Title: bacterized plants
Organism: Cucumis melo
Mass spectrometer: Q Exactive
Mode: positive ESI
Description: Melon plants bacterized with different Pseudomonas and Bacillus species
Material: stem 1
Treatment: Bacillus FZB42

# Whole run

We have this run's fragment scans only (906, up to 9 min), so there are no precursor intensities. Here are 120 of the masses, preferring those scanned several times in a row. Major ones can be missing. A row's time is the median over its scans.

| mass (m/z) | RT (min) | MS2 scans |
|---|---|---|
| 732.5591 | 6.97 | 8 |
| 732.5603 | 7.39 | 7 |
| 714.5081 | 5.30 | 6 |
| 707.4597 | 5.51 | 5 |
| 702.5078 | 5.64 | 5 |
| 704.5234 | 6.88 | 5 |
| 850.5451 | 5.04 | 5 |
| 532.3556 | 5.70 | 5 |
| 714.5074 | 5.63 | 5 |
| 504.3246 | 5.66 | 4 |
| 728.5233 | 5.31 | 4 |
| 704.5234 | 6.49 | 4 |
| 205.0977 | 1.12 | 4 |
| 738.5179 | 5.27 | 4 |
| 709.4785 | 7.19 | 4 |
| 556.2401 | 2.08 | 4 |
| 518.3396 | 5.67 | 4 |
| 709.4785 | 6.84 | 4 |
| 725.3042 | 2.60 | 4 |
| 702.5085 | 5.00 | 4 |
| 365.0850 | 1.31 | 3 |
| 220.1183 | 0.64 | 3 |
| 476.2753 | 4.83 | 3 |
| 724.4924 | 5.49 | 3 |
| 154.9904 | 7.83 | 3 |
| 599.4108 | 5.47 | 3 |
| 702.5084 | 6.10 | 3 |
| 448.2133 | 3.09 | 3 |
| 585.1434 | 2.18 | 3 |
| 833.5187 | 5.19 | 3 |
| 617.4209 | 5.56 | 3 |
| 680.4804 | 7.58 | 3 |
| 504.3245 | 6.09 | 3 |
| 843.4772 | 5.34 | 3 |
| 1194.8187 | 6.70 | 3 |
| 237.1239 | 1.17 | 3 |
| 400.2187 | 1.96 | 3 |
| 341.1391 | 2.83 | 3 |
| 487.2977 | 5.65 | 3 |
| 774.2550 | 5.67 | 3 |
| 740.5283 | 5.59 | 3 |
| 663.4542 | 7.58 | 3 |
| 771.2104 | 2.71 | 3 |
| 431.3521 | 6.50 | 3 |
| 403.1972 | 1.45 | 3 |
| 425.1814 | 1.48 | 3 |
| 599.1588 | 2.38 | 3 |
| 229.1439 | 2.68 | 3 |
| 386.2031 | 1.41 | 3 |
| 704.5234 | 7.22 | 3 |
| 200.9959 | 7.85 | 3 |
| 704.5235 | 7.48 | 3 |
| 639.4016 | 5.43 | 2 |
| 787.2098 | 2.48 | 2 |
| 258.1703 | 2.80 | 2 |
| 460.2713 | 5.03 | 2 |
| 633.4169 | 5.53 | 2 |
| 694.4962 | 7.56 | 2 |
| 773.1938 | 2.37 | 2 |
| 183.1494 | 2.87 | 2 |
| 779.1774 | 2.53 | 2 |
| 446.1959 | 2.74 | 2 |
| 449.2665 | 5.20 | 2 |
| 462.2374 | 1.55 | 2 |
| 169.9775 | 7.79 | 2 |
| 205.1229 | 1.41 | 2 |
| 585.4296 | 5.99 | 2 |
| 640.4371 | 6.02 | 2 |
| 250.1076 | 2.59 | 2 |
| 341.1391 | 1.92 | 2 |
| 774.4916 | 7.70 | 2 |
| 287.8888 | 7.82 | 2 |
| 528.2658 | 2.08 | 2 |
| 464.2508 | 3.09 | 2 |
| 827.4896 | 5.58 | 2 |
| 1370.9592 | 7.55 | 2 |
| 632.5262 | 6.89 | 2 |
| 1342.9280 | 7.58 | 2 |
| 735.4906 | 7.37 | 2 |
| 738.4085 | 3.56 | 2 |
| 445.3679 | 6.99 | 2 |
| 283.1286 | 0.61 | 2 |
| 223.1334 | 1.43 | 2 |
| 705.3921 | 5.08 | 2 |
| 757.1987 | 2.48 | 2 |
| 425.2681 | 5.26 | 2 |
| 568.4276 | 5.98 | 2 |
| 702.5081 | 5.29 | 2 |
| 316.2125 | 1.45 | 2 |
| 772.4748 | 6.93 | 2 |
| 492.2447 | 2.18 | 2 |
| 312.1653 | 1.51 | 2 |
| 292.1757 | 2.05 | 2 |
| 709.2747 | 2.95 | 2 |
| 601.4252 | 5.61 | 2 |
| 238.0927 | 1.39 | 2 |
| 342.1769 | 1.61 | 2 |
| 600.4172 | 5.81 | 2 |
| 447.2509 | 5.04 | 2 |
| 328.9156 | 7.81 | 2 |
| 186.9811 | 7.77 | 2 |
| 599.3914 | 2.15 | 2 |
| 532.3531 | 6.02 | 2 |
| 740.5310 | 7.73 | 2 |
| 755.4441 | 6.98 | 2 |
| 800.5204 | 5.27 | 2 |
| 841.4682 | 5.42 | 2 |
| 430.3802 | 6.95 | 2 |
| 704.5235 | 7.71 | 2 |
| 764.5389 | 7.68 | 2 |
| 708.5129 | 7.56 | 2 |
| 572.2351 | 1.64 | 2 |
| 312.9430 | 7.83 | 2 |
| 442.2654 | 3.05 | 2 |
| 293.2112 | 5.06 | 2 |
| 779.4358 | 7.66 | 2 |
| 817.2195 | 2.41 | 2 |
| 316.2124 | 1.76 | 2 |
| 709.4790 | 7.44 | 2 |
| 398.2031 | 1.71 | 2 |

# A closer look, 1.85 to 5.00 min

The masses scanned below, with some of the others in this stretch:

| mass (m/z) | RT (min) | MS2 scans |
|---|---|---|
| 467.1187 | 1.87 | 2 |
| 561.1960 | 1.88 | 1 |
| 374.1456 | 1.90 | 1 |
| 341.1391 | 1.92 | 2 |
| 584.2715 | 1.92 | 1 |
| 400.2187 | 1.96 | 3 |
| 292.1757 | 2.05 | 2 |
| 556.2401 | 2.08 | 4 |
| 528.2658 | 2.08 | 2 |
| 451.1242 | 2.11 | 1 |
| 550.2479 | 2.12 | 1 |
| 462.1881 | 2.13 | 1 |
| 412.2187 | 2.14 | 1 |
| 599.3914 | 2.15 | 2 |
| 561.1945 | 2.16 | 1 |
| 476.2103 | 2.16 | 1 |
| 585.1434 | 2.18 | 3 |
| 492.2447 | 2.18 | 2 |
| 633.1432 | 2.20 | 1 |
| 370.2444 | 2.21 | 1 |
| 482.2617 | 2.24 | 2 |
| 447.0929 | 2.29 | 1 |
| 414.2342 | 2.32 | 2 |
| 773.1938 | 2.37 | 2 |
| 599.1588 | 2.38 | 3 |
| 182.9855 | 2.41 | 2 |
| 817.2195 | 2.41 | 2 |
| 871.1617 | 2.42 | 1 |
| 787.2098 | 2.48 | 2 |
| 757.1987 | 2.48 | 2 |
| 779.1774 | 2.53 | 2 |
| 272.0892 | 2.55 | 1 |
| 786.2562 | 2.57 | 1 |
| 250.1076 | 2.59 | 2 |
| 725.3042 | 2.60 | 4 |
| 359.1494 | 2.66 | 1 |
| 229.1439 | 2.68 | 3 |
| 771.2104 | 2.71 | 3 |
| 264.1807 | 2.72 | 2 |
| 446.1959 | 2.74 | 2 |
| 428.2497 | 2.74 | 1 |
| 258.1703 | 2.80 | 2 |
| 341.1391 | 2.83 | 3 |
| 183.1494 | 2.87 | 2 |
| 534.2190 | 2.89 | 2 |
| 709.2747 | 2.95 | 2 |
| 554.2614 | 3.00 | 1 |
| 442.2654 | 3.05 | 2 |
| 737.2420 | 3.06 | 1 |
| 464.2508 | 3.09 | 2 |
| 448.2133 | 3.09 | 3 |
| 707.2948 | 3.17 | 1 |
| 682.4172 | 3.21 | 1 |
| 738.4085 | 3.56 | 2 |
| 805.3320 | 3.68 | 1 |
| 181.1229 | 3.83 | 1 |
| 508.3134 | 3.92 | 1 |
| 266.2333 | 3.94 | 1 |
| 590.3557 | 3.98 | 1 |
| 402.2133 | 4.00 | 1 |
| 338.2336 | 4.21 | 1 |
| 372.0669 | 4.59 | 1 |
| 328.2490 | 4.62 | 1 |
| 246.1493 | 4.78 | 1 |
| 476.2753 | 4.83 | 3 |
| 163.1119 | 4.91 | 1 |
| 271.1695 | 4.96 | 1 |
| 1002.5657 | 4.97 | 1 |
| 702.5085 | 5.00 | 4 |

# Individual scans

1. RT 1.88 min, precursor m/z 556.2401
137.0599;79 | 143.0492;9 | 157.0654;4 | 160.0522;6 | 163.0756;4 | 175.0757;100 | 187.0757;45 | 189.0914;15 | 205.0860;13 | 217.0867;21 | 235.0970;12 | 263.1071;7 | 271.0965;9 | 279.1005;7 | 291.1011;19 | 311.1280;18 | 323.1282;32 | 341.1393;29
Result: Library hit: COc1cc(C(O)C2COC(c3ccc(OC4OC(CO)C(O)C(O)C4O)c(OC)c3)C2CO)ccc1O; C26H34O12; [M+NH4]+. Ambiguous: olivil 4-O-glucopyranoside (COc1cc(CC2(O)COC(c3ccc(OC4OC(CO)C(O)C(O)C4O)c(OC)c3)C2CO)ccc1O) fits too.
Fragment ions: 291.1011 C19H15O3+ | 271.0965 C16H15O4+ | 217.0867 C13H13O3+ | 205.0860 C12H13O3+ | 189.0914 C12H13O2+ | 187.0757 C12H11O2+ | 175.0757 C11H11O2+ | 163.0756 C10H11O2+ | 157.0654 C11H9O+ | 137.0599 C8H9O2+

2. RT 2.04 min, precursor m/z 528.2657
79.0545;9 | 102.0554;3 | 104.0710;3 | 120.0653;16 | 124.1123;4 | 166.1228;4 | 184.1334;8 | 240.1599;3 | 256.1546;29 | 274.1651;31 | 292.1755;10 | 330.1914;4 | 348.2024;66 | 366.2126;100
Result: Tentative composition C22H42NO13+. Confidence 0.86.
Fragment ions: 366.2126 C16H32NO8+ | 348.2024 C16H30NO7+ | 292.1755 C13H26NO6+ | 274.1651 C13H24NO5+ | 256.1546 C13H22NO4+ | 184.1334 C10H18NO2+ | 120.0653 C4H10NO3+ | 79.0545 C6H7+

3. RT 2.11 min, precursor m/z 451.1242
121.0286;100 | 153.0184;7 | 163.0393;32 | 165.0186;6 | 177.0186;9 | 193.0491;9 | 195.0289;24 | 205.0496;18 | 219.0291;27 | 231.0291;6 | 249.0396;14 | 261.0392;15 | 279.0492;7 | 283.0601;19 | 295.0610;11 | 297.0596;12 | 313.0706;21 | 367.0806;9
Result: Tentatively 6C-glucosyl-2-hydroxynaringenin, O=C(CC(=O)c1c(O)cc(O)c(C2OC(CO)C(O)C(O)C2O)c1O)c1ccc(O)cc1 (C21H22O11, [M+H]+). Confidence 0.56.
Fragment ions: 367.0806 C20H15O7+ | 313.0706 C17H13O6+ | 297.0596 C13H13O8+ | 283.0601 C16H11O5+ | 279.0492 C13H11O7+ | 261.0392 C13H9O6+ | 249.0396 C12H9O6+ | 231.0291 C12H7O5+ | 219.0291 C11H7O5+ | 205.0496 C11H9O4+ | 195.0289 C9H7O5+ | 193.0491 C10H9O4+ | 177.0186 C9H5O4+ | 165.0186 C8H5O4+ | 163.0393 C9H7O3+ | 153.0184 C7H5O4+ | 121.0286 C7H5O2+
Ranked candidates for C21H22O11 [M+H]+: 6C-glucosyl-2-hydroxynaringenin, O=C(CC(=O)c1c(O)cc(O)c(C2OC(CO)C(O)C(O)C2O)c1O)c1ccc(O)cc1: 56% | O=C1CC(O)(c2ccc(O)cc2)Oc2c1c(O)cc(O)c2C1OC(CO)C(O)C(O)C1O: 5% | none of these: 39%

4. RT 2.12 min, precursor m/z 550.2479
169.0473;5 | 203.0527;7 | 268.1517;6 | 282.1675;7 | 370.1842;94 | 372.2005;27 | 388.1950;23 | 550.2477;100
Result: Likely formula C22H41NO13 ([M+Na]+, ion C22H41NNaO13+). Confidence 0.75.
Fragment ions: 550.2477 C22H41NNaO13+ (precursor) | 388.1950 C16H31NNaO8+ | 370.1842 C16H29NNaO7+ | 282.1675 C13H25NNaO4+ | 268.1517 C12H23NNaO4+ | 203.0527 C6H12NaO6+ | 169.0473 C6H10NaO4+

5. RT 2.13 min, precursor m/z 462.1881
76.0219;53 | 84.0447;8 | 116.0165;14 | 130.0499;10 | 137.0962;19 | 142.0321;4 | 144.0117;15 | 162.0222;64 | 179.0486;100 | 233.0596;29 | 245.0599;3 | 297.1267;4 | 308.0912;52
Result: Candidate ion formulas, none certain: C23H32N3O3S2+, score 0.68. Top candidate: [M+H]+ of C23H31N3O3S2. If C23H32N3O3S2+: fragment formulas: 297.1267 C14H21N2O3S+, 233.0596 C16H9O2+, 162.0222 C5H8NO3S+, 144.0117 C5H6NO2S+, 142.0321 C6H8NOS+, 137.0962 C9H13O+, 130.0499 C5H8NO3+, 116.0165 C4H6NOS+, 84.0447 C4H6NO+, 76.0219 C2H6NS+. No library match.

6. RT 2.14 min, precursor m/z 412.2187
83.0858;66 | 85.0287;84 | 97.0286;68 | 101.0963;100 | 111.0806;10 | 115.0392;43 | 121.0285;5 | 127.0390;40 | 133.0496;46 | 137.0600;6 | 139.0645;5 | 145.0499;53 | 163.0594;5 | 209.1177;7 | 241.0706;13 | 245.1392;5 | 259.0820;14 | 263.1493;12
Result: Likely 3-Hexenylvicianoside, CCC=CCCOC1OC(COC2OCC(O)C(O)C2O)C(O)C(O)C1O or a close isomer (C17H30O10, [M+NH4]+). Confidence 0.72.
Fragment ions: 263.1493 C12H23O6+ | 245.1392 C12H21O5+ | 209.1177 C12H17O3+ | 163.0594 C6H11O5+ | 145.0499 C6H9O4+ | 137.0600 C8H9O2+ | 133.0496 C5H9O4+ | 127.0390 C6H7O3+ | 121.0285 C7H5O2+ | 115.0392 C5H7O3+ | 111.0806 C7H11O+ | 101.0963 C6H13O+ | 97.0286 C5H5O2+ | 85.0287 C4H5O2+ | 83.0858 C6H11+
Ranked candidates for C17H30O10 [M+NH4]+: 3-Hexenylvicianoside, CCC=CCCOC1OC(COC2OCC(O)C(O)C2O)C(O)C(O)C1O: 39% | CCC=CCCOC1OC(COC2OC(CO)C(O)C2O)C(O)C(O)C1O: 9% | CCC=CCCOC1OC(COC2OCC(O)(CO)C2O)C(O)C(O)C1O: 4% | none of these: 48%

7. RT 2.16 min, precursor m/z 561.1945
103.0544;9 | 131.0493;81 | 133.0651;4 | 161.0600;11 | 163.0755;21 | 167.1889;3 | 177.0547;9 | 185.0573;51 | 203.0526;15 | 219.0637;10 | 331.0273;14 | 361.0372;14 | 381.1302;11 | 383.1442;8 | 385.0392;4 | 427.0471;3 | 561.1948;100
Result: This mass peaks at the same time as that of scan 1, and together they fit one molecule, C26H34O12, as [M+NH4]+ there and [M+Na]+ here. Without that clue: Tentatively COc1cc(C(OC2OC(CO)C(O)C(O)C2O)C(CO)Oc2ccc(C=CCO)cc2OC)ccc1O or a related isomer (C26H34O12, [M+Na]+). Confidence 0.51.
Fragment ions: 561.1948 C26H34NaO12+ (precursor) | 381.1302 C20H22NaO6+ | 361.0372 C11H14NaO12+ | 331.0273 C10H12NaO11+ | 219.0637 C10H12NaO4+ | 203.0526 C6H12NaO6+ | 185.0573 C10H10NaO2+ | 177.0547 C10H9O3+ | 163.0755 C10H11O2+ | 161.0600 C10H9O2+ | 133.0651 C9H9O+ | 131.0493 C9H7O+ | 103.0544 C8H7+
Ranked candidates for C26H34O12 [M+Na]+: COc1cc(C(OC2OC(CO)C(O)C(O)C2O)C(CO)Oc2ccc(C=CCO)cc2OC)ccc1O: 24% | COc1ccc(C(OC2OC(CO)C(O)C(O)C2O)C(CO)Oc2ccc(C=CCO)cc2OC)cc1O: 3% | none of these: 73%

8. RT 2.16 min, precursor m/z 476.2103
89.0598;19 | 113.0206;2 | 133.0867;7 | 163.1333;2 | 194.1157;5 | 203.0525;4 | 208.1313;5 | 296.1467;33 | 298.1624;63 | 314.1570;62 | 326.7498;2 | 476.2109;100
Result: Likely formula C19H35NO11 ([M+Na]+, ion C19H35NNaO11+). Confidence 0.85.
Fragment ions: 476.2109 C19H35NNaO11+ (precursor) | 314.1570 C13H25NNaO6+ | 298.1624 C13H25NNaO5+ | 296.1467 C13H23NNaO5+ | 208.1313 C10H19NNaO2+ | 203.0525 C6H12NaO6+ | 194.1157 C9H17NNaO2+ | 133.0867 C6H13O3+ | 89.0598 C4H9O2+

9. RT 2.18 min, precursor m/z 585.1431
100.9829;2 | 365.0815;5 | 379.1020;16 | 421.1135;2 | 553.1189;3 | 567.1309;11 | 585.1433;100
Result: Likely formula C23H30O16 ([M+Na]+, ion C23H30NaO16+). This scan alone may not settle the call. Confidence 0.79.
Fragment ions: 585.1433 C23H30NaO16+ (precursor) | 567.1309 C23H28NaO15+ loss of H2O | 553.1189 C22H26NaO15+ loss of CH4O | 421.1135 C20H21O10+

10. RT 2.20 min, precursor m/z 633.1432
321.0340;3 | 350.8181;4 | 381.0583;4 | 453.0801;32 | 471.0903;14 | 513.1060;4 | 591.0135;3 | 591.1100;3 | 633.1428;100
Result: Tentatively Lutonarin, O=c1cc(-c2ccc(O)c(O)c2)oc2cc(OC3OC(CO)C(O)C(O)C3O)c(C3OC(CO)C(O)C(O)C3O)c(O)c12 or a related isomer (C27H30O16, [M+Na]+). Confidence 0.52.
Fragment ions: 633.1428 C27H30NaO16+ (precursor) | 471.0903 C21H20NaO11+ | 453.0801 C21H18NaO10+ | 381.0583 C18H14NaO8+
Ranked candidates for C27H30O16 [M+Na]+: Lutonarin, O=c1cc(-c2ccc(O)c(O)c2)oc2cc(OC3OC(CO)C(O)C(O)C3O)c(C3OC(CO)C(O)C(O)C3O)c(O)c12: 19% | Meloside L, O=c1cc(-c2ccc(O)c(O)c2)oc2cc(O)c(C3OC(CO)C(O)C(O)C3OC3OC(CO)C(O)C(O)C3O)c(O)c12: 6% | 2''-O-Galactopyranosylorientin, O=c1cc(-c2ccc(O)c(O)c2)oc2c(C3OC(CO)C(O)C(O)C3OC3OC(CO)C(O)C(O)C3O)c(O)cc(O)c12: 4% | none of these: 71%

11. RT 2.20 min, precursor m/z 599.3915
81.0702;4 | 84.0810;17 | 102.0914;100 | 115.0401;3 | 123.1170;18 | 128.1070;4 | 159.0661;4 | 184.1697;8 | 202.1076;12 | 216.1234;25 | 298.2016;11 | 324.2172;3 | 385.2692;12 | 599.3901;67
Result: Candidate ion formulas, none certain: C31H55N2O9+, score 0.66. If C31H55N2O9+: assigned ions: 385.2692 C20H37N2O5+, 298.2016 C16H28NO4+, 216.1234 C10H18NO4+, 202.1076 C9H16NO4+, 184.1697 C11H22NO+, 159.0661 C7H11O4+, 123.1170 C9H15+, 102.0914 C5H12NO+, 84.0810 C5H10N+, 81.0702 C6H9+. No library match.

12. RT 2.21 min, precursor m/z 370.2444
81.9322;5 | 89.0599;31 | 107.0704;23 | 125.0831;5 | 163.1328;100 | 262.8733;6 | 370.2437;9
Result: Candidate ion formulas, none certain: C16H36NO8+, score 0.76. Top candidate: [M+NH4]+ of C16H32O8. If C16H36NO8+: assigned ions: 163.1328 C8H19O3+, 107.0704 C4H11O3+, 89.0599 C4H9O2+. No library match.

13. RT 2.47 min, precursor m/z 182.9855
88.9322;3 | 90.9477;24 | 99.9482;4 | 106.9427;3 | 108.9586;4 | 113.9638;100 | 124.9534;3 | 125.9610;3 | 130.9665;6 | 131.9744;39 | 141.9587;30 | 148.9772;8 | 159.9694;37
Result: Likely inorganic or metal-containing ion. Confidence 0.80.

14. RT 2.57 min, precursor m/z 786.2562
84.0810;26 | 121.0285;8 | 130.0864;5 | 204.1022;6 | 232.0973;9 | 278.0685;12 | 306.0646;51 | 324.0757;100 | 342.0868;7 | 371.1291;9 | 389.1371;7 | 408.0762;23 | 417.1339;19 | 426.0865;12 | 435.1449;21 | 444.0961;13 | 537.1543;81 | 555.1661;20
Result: By mass alone: 130.0864 C6H12NO2+, 84.0810 C5H10N+. Formula: undetermined. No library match.

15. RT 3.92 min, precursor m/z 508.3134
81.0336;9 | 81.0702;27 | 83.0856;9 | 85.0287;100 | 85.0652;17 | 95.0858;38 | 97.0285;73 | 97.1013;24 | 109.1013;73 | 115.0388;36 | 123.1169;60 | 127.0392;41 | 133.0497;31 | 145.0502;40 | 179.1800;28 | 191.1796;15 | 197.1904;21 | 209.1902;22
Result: Likely formula C24H42O10 ([M+NH4]+, ion C24H46NO10+). Confidence 0.96.
Fragment ions: 209.1902 C14H25O+ | 197.1904 C13H25O+ | 191.1796 C14H23+ | 179.1800 C13H23+ | 145.0502 C6H9O4+ | 133.0497 C5H9O4+ | 127.0392 C6H7O3+ | 123.1169 C9H15+ | 115.0388 C5H7O3+ | 109.1013 C8H13+ | 97.1013 C7H13+ | 97.0285 C5H5O2+ | 95.0858 C7H11+ | 85.0652 C5H9O+ | 85.0287 C4H5O2+ | 83.0856 C6H11+ | 81.0702 C6H9+ | 81.0336 C5H5O+

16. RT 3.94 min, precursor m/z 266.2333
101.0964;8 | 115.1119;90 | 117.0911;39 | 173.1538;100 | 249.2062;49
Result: [M+NH4]+ of C13H28O4, probably Tri(propylene glycol) butyl ether, CCCCOCC(C)OCC(C)OCC(C)O. Confidence 0.71.
Fragment ions: 249.2062 C13H29O4+ loss of NH3 | 173.1538 C10H21O2+ (*C(C)COC(C)COCCCC) | 117.0911 C6H13O2+ (*CC(C)OCC(C)O) | 115.1119 C7H15O+ (*C(C)COCCCC) | 101.0964 C6H13O+
Ranked candidates for C13H28O4 [M+NH4]+: Tri(propylene glycol) butyl ether, CCCCOCC(C)OCC(C)OCC(C)O: 71% | 3-[3-(3-butoxypropoxy)propoxy]propan-1-ol, CCCCOCCCOCCCOCCCO: 8% | none of these: 21%

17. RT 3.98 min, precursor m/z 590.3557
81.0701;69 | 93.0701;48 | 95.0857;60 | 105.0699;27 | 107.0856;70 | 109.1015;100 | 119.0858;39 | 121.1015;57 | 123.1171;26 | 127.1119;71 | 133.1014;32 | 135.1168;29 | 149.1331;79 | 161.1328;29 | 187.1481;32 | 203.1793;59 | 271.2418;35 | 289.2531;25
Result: Likely formula C29H48O11 ([M+NH4]+, ion C29H52NO11+). Confidence 0.81.
Fragment ions: 289.2531 C20H33O+ | 271.2418 C20H31+ | 203.1793 C15H23+ | 187.1481 C14H19+ | 161.1328 C12H17+ | 149.1331 C11H17+ | 135.1168 C10H15+ | 133.1014 C10H13+ | 127.1119 C8H15O+ | 123.1171 C9H15+ | 121.1015 C9H13+ | 119.0858 C9H11+ | 109.1015 C8H13+ | 107.0856 C8H11+ | 105.0699 C8H9+ | 95.0857 C7H11+ | 93.0701 C7H9+ | 81.0701 C6H9+

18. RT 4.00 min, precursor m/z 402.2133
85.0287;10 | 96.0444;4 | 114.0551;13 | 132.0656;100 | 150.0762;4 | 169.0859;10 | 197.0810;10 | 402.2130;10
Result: Candidate ion formulas, none certain: C19H32NO8+, score 0.88. If C19H32NO8+: assigned product ions: 197.0810 C10H13O4+, 169.0859 C9H13O3+, 85.0287 C4H5O2+. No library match.

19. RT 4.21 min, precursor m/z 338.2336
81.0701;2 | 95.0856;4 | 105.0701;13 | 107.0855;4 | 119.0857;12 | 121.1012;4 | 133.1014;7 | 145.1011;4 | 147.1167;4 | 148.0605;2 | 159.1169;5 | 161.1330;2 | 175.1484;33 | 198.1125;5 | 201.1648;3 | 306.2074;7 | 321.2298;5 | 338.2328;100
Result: Likely formula C19H31NO4 ([M+H]+, ion C19H32NO4+). Confidence 0.71.
Fragment ions: 338.2328 C19H32NO4+ (precursor) | 321.2298 C19H31NO3+• | 306.2074 C18H28NO3+ loss of CH4O | 201.1648 C15H21+ | 198.1125 C10H16NO3+ | 175.1484 C13H19+ | 161.1330 C12H17+ | 159.1169 C12H15+ | 148.0605 C5H10NO4+ | 147.1167 C11H15+ | 145.1011 C11H13+ | 133.1014 C10H13+ | 121.1012 C9H13+ | 119.0857 C9H11+ | 107.0855 C8H11+ | 105.0701 C8H9+ | 95.0856 C7H11+ | 81.0701 C6H9+

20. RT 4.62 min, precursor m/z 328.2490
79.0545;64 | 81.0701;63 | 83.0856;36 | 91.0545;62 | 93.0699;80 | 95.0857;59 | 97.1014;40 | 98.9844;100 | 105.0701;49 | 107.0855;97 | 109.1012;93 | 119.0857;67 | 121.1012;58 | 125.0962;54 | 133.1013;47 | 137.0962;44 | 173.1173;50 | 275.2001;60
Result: Likely formula C18H30O4 ([M+NH4]+, ion C18H34NO4+). Confidence 0.95.
Fragment ions: 275.2001 C18H27O2+ loss of 2 H2O + NH3 | 173.1173 C9H17O3+ | 137.0962 C9H13O+ | 133.1013 C10H13+ | 125.0962 C8H13O+ | 121.1012 C9H13+ | 119.0857 C9H11+ | 109.1012 C8H13+ | 107.0855 C8H11+ | 105.0701 C8H9+ | 97.1014 C7H13+ | 95.0857 C7H11+ | 93.0699 C7H9+ | 91.0545 C7H7+ | 83.0856 C6H11+ | 81.0701 C6H9+ | 79.0545 C6H7+

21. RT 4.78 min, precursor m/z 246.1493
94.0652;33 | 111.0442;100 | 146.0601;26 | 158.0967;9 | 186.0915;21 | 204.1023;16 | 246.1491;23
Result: Likely formula C15H19NO2 ([M+H]+, ion C15H20NO2+). Confidence 0.82.
Fragment ions: 246.1491 C15H20NO2+ (precursor) | 204.1023 C12H14NO2+ loss of C3H6 | 186.0915 C12H12NO+ loss of C3H8O | 158.0967 C11H12N+ loss of C4H8O2 | 146.0601 C9H8NO+ | 111.0442 C6H7O2+ | 94.0652 C6H8N+

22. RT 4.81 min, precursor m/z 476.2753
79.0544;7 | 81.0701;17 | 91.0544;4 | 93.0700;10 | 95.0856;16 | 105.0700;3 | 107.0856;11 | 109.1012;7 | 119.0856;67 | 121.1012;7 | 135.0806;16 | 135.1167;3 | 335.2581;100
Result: The ion is C23H43NO7P+. Confidence 1.00.
Fragment ions: 335.2581 C21H35O3+ | 135.0806 C9H11O+ | 121.1012 C9H13+ | 119.0856 C9H11+ | 109.1012 C8H13+ | 107.0856 C8H11+ | 95.0856 C7H11+ | 93.0700 C7H9+ | 91.0544 C7H7+ | 81.0701 C6H9+ | 79.0544 C6H7+

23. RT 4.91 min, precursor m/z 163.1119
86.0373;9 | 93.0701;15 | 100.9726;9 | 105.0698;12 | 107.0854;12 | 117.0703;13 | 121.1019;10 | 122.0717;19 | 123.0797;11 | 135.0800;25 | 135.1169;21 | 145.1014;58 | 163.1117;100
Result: The ion is C11H15O+. Confidence 1.00.
Fragment ions: 163.1117 C11H15O+ (precursor) | 145.1014 C11H13+ loss of H2O | 135.1169 C10H15+ loss of CO | 135.0800 C9H11O+ loss of C2H4 | 123.0797 C8H11O+ loss of C3H4 | 121.1019 C9H13+ loss of C2H2O | 117.0703 C9H9+ loss of C2H6O | 107.0854 C8H11+ loss of C3H4O | 105.0698 C8H9+ loss of C3H6O | 93.0701 C7H9+ loss of C4H6O

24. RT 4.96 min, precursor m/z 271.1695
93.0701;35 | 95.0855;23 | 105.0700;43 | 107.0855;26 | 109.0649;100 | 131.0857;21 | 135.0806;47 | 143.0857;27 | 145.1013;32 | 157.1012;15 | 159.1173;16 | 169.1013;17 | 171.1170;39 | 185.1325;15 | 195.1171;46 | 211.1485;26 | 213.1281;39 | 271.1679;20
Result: The ion is C18H23O2+. Confidence 0.99.
Fragment ions: 271.1679 C18H23O2+ (precursor) | 213.1281 C15H17O+ loss of C3H6O | 211.1485 C16H19+ loss of C2H4O2 | 195.1171 C15H15+ loss of C3H8O2 | 185.1325 C14H17+ loss of C4H6O2 | 171.1170 C13H15+ | 169.1013 C13H13+ | 159.1173 C12H15+ | 157.1012 C12H13+ | 145.1013 C11H13+ | 143.0857 C11H11+ | 135.0806 C9H11O+ | 131.0857 C10H11+ | 109.0649 C7H9O+ | 107.0855 C8H11+ | 105.0700 C8H9+ | 95.0855 C7H11+ | 93.0701 C7H9+

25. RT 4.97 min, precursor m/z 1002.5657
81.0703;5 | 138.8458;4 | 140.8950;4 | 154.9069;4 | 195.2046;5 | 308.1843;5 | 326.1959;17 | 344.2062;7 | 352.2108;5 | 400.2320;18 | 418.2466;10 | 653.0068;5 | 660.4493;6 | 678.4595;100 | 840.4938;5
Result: Mass differences fit C12H20O10 to 678.4595. By mass alone: 81.0703 C6H9+. Formula: undetermined. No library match.

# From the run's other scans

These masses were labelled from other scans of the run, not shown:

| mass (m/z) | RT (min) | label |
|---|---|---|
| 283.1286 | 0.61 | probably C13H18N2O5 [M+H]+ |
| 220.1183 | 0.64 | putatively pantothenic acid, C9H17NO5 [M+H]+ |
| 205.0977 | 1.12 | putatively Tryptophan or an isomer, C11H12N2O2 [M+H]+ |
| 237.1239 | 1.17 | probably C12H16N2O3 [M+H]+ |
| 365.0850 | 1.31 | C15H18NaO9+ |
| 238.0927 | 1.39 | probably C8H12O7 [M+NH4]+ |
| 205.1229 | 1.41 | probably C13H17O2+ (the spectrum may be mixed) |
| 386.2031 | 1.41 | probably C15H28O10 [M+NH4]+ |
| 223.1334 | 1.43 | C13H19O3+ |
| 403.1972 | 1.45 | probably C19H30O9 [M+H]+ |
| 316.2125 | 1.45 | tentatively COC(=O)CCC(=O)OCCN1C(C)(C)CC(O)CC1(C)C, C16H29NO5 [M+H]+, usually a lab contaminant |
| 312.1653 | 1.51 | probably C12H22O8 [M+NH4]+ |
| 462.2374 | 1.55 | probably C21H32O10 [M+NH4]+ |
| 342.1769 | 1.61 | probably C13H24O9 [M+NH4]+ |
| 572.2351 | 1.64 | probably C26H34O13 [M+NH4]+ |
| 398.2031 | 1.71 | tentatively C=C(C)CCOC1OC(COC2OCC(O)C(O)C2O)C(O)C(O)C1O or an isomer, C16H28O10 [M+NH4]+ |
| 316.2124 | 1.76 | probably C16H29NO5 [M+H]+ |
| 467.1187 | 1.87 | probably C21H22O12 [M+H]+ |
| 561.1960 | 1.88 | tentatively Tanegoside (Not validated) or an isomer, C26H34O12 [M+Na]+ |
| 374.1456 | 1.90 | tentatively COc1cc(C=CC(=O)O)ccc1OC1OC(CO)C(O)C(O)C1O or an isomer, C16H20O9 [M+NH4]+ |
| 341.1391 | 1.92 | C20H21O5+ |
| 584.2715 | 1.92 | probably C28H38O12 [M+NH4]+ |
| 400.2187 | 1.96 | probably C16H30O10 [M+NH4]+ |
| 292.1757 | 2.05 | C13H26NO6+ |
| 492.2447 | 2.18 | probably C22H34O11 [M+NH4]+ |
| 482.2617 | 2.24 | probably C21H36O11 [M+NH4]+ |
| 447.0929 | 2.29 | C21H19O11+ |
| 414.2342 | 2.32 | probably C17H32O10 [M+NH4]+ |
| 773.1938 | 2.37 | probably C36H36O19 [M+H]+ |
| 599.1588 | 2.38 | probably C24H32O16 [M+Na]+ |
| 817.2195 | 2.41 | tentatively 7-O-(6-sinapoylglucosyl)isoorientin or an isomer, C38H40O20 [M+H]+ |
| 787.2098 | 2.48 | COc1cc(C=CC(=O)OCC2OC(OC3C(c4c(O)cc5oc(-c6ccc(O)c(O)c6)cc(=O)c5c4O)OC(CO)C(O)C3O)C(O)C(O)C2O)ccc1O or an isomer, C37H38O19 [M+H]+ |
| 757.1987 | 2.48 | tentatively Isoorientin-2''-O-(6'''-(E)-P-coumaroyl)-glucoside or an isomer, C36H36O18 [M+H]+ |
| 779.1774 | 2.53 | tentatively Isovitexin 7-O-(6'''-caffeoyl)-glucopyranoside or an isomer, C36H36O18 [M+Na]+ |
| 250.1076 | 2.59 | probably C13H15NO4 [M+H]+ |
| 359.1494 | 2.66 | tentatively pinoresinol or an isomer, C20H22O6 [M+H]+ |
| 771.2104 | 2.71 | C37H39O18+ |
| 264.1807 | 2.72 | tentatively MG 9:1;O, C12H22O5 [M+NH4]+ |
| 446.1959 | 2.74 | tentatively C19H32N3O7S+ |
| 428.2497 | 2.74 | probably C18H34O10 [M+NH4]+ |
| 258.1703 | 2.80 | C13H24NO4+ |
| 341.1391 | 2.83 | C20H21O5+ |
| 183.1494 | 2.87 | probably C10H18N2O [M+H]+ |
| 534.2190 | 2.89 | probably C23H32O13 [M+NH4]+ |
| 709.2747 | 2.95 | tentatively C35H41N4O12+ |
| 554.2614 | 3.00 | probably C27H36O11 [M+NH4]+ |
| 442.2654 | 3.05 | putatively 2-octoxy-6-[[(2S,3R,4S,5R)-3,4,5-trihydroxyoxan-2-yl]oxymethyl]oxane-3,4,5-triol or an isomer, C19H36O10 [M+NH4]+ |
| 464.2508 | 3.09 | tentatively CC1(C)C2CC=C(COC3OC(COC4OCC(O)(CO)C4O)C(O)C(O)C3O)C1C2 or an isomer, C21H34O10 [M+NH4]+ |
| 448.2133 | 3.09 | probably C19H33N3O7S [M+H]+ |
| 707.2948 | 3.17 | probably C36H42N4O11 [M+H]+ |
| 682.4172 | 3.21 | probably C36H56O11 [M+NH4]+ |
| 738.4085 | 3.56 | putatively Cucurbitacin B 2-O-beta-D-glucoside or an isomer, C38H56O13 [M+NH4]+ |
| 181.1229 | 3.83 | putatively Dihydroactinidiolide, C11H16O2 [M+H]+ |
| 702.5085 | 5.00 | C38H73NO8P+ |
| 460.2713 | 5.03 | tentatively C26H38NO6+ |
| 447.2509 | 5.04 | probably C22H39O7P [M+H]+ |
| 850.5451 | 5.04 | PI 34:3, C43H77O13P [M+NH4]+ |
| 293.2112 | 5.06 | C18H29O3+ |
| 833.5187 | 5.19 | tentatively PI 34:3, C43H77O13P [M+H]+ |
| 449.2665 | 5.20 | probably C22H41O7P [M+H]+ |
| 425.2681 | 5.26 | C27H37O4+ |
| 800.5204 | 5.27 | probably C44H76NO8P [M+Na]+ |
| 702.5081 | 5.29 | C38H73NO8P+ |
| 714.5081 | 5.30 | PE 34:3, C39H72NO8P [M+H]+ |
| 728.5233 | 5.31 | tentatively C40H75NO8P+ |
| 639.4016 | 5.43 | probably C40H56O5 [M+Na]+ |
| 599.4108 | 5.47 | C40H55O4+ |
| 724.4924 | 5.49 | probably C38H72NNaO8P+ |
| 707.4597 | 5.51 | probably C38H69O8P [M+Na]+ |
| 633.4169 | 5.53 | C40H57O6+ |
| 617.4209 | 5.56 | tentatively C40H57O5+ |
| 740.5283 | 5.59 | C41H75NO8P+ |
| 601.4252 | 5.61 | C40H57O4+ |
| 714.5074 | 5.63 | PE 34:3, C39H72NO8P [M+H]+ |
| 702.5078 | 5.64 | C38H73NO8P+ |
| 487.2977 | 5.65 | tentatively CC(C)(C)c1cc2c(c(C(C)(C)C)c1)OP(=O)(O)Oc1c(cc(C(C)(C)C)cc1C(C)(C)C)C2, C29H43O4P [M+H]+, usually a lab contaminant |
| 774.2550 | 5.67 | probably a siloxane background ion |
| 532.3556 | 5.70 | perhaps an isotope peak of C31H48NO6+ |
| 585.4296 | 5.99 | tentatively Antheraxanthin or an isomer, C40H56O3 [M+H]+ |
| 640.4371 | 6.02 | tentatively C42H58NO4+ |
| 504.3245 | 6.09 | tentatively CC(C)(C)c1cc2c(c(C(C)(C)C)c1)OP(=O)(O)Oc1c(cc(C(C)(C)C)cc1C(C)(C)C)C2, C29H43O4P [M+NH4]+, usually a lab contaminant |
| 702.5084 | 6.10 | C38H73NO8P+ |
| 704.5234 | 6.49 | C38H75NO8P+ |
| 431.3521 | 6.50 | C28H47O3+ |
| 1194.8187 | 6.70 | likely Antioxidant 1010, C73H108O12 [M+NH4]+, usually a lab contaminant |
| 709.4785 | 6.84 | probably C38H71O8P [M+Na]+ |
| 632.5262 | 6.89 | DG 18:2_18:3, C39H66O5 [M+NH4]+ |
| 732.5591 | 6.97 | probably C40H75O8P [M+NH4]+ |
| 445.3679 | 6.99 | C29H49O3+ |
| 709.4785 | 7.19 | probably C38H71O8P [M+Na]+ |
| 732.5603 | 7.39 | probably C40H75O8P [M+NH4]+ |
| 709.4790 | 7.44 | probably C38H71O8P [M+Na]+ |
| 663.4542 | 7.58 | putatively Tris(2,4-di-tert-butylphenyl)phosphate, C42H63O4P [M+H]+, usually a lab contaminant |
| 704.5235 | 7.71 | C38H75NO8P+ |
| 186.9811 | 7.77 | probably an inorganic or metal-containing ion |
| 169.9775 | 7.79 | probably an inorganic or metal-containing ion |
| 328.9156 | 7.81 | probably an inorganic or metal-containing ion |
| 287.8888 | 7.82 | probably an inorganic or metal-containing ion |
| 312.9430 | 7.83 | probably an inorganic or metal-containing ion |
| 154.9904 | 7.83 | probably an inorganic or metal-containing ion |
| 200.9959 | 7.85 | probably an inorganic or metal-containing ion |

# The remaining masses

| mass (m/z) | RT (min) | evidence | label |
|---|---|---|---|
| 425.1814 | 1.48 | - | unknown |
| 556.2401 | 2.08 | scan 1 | putatively COc1cc(C(O)C2COC(c3ccc(OC4OC(CO)C(O)C(O)C4O)c(OC)c3)C2CO)ccc1O or an isomer, C26H34O12 [M+NH4]+ |
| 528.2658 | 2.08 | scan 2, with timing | probably [M+H]+ of the molecule that gives 550.2479 (C22H41NO13) |
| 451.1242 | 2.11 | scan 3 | tentatively 6C-glucosyl-2-hydroxynaringenin, C21H22O11 [M+H]+ |
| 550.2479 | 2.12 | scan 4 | probably C22H41NO13 [M+Na]+ |
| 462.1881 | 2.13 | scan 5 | unknown |
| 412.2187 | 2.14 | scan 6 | likely 3-Hexenylvicianoside or an isomer, C17H30O10 [M+NH4]+ |
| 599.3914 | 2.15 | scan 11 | unknown |
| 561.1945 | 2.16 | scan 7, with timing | tentatively COc1cc(C(OC2OC(CO)C(O)C(O)C2O)C(CO)Oc2ccc(C=CCO)cc2OC)ccc1O or an isomer, C26H34O12 [M+Na]+, though it may just be [M+Na]+ of the molecule that gives 556.2401 (C26H34O12) |
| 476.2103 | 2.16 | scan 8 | probably C19H35NO11 [M+Na]+ |
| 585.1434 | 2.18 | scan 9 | probably C23H30O16 [M+Na]+ |
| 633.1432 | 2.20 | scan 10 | tentatively Lutonarin or an isomer, C27H30O16 [M+Na]+ |
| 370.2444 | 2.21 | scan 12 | unknown |
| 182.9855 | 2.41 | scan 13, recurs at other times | probably an inorganic or metal-containing ion (perhaps background, or a peak's tail) |
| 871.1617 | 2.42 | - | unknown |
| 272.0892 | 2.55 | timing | probably [M+Na]+ of the molecule that gives 250.1076 (C13H15NO4) |
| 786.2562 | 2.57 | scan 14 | unknown |
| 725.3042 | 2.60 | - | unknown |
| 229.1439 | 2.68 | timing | probably [M+H-H2O]+ of the molecule that gives 264.1807 (tentatively MG 9:1;O) |
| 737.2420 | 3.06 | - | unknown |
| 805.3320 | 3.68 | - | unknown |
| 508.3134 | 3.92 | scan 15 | probably C24H42O10 [M+NH4]+ |
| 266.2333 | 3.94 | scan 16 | likely Tri(propylene glycol) butyl ether, C13H28O4 [M+NH4]+, usually a lab contaminant |
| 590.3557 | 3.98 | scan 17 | probably C29H48O11 [M+NH4]+ |
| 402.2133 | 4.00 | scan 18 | unknown |
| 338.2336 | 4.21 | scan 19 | probably C19H31NO4 [M+H]+ |
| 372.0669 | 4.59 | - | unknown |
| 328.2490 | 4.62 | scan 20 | probably C18H30O4 [M+NH4]+ |
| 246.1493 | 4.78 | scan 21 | probably C15H19NO2 [M+H]+ |
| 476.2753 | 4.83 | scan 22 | C23H43NO7P+ |
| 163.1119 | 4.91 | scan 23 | C11H15O+ |
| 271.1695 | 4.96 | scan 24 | C18H23O2+ |
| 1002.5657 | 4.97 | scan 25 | unknown |
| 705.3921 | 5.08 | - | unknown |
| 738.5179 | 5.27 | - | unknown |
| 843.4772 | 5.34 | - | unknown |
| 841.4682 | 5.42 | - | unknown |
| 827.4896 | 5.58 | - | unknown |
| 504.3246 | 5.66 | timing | probably [M+NH4]+ of the molecule that gives 487.2977 (C29H43O4P), usually a lab contaminant |
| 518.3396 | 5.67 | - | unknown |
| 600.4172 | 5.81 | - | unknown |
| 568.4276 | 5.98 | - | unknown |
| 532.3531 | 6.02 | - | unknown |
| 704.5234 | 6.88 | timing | probably [M+NH4]+ of the molecule that gives 709.4785 (C38H71O8P) |
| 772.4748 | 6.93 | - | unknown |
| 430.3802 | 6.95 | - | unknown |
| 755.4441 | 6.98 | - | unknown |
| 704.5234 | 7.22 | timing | probably [M+NH4]+ of the molecule that gives 709.4785 (C38H71O8P) |
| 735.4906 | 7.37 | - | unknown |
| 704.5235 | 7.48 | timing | probably [M+NH4]+ of the molecule that gives 709.4790 (C38H71O8P) |
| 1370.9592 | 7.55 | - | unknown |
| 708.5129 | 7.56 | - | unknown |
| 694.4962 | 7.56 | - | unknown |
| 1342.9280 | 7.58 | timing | probably [2M+NH4]+ of the molecule that gives 663.4542 (putatively Tris(2,4-di-tert-butylphenyl)phosphate), usually a lab contaminant |
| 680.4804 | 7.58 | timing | probably [M+NH4]+ of the molecule that gives 663.4542 (putatively Tris(2,4-di-tert-butylphenyl)phosphate), usually a lab contaminant |
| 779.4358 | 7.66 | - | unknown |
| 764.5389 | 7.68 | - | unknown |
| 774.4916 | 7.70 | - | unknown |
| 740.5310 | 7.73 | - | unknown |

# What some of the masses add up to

- At 2.12 min, 2 masses probably come from one molecule, C22H41NO13: 550.2479 [M+Na]+ and 528.2658 [M+H]+.
- At 2.59 min, 2 masses probably come from one molecule, C13H15NO4: 250.1076 [M+H]+ and 272.0892 [M+Na]+.
- At 2.72 min, 2 masses probably come from one molecule, tentatively MG 9:1;O (C12H22O5): 264.1807 [M+NH4]+ and 229.1439 [M+H-H2O]+.
- At 5.65 min, 2 masses probably come from one molecule, tentatively CC(C)(C)c1cc2c(c(C(C)(C)C)c1)OP(=O)(O)Oc1c(cc(C(C)(C)C)cc1C(C)(C)C)C2 (C29H43O4P), usually a lab contaminant: 487.2977 [M+H]+ and 504.3246 [M+NH4]+.
- At 6.84 min, 2 masses probably come from one molecule, C38H71O8P: 709.4785 [M+Na]+ and 704.5234 [M+NH4]+.
- At 7.19 min, 2 masses probably come from one molecule, C38H71O8P: 709.4785 [M+Na]+ and 704.5234 [M+NH4]+.
- At 7.44 min, 2 masses probably come from one molecule, C38H71O8P: 709.4790 [M+Na]+ and 704.5235 [M+NH4]+.
- At 7.58 min, 3 masses probably come from one molecule, putatively Tris(2,4-di-tert-butylphenyl)phosphate (C42H63O4P), usually a lab contaminant: 663.4542 [M+H]+, 680.4804 [M+NH4]+ and 1342.9280 [2M+NH4]+.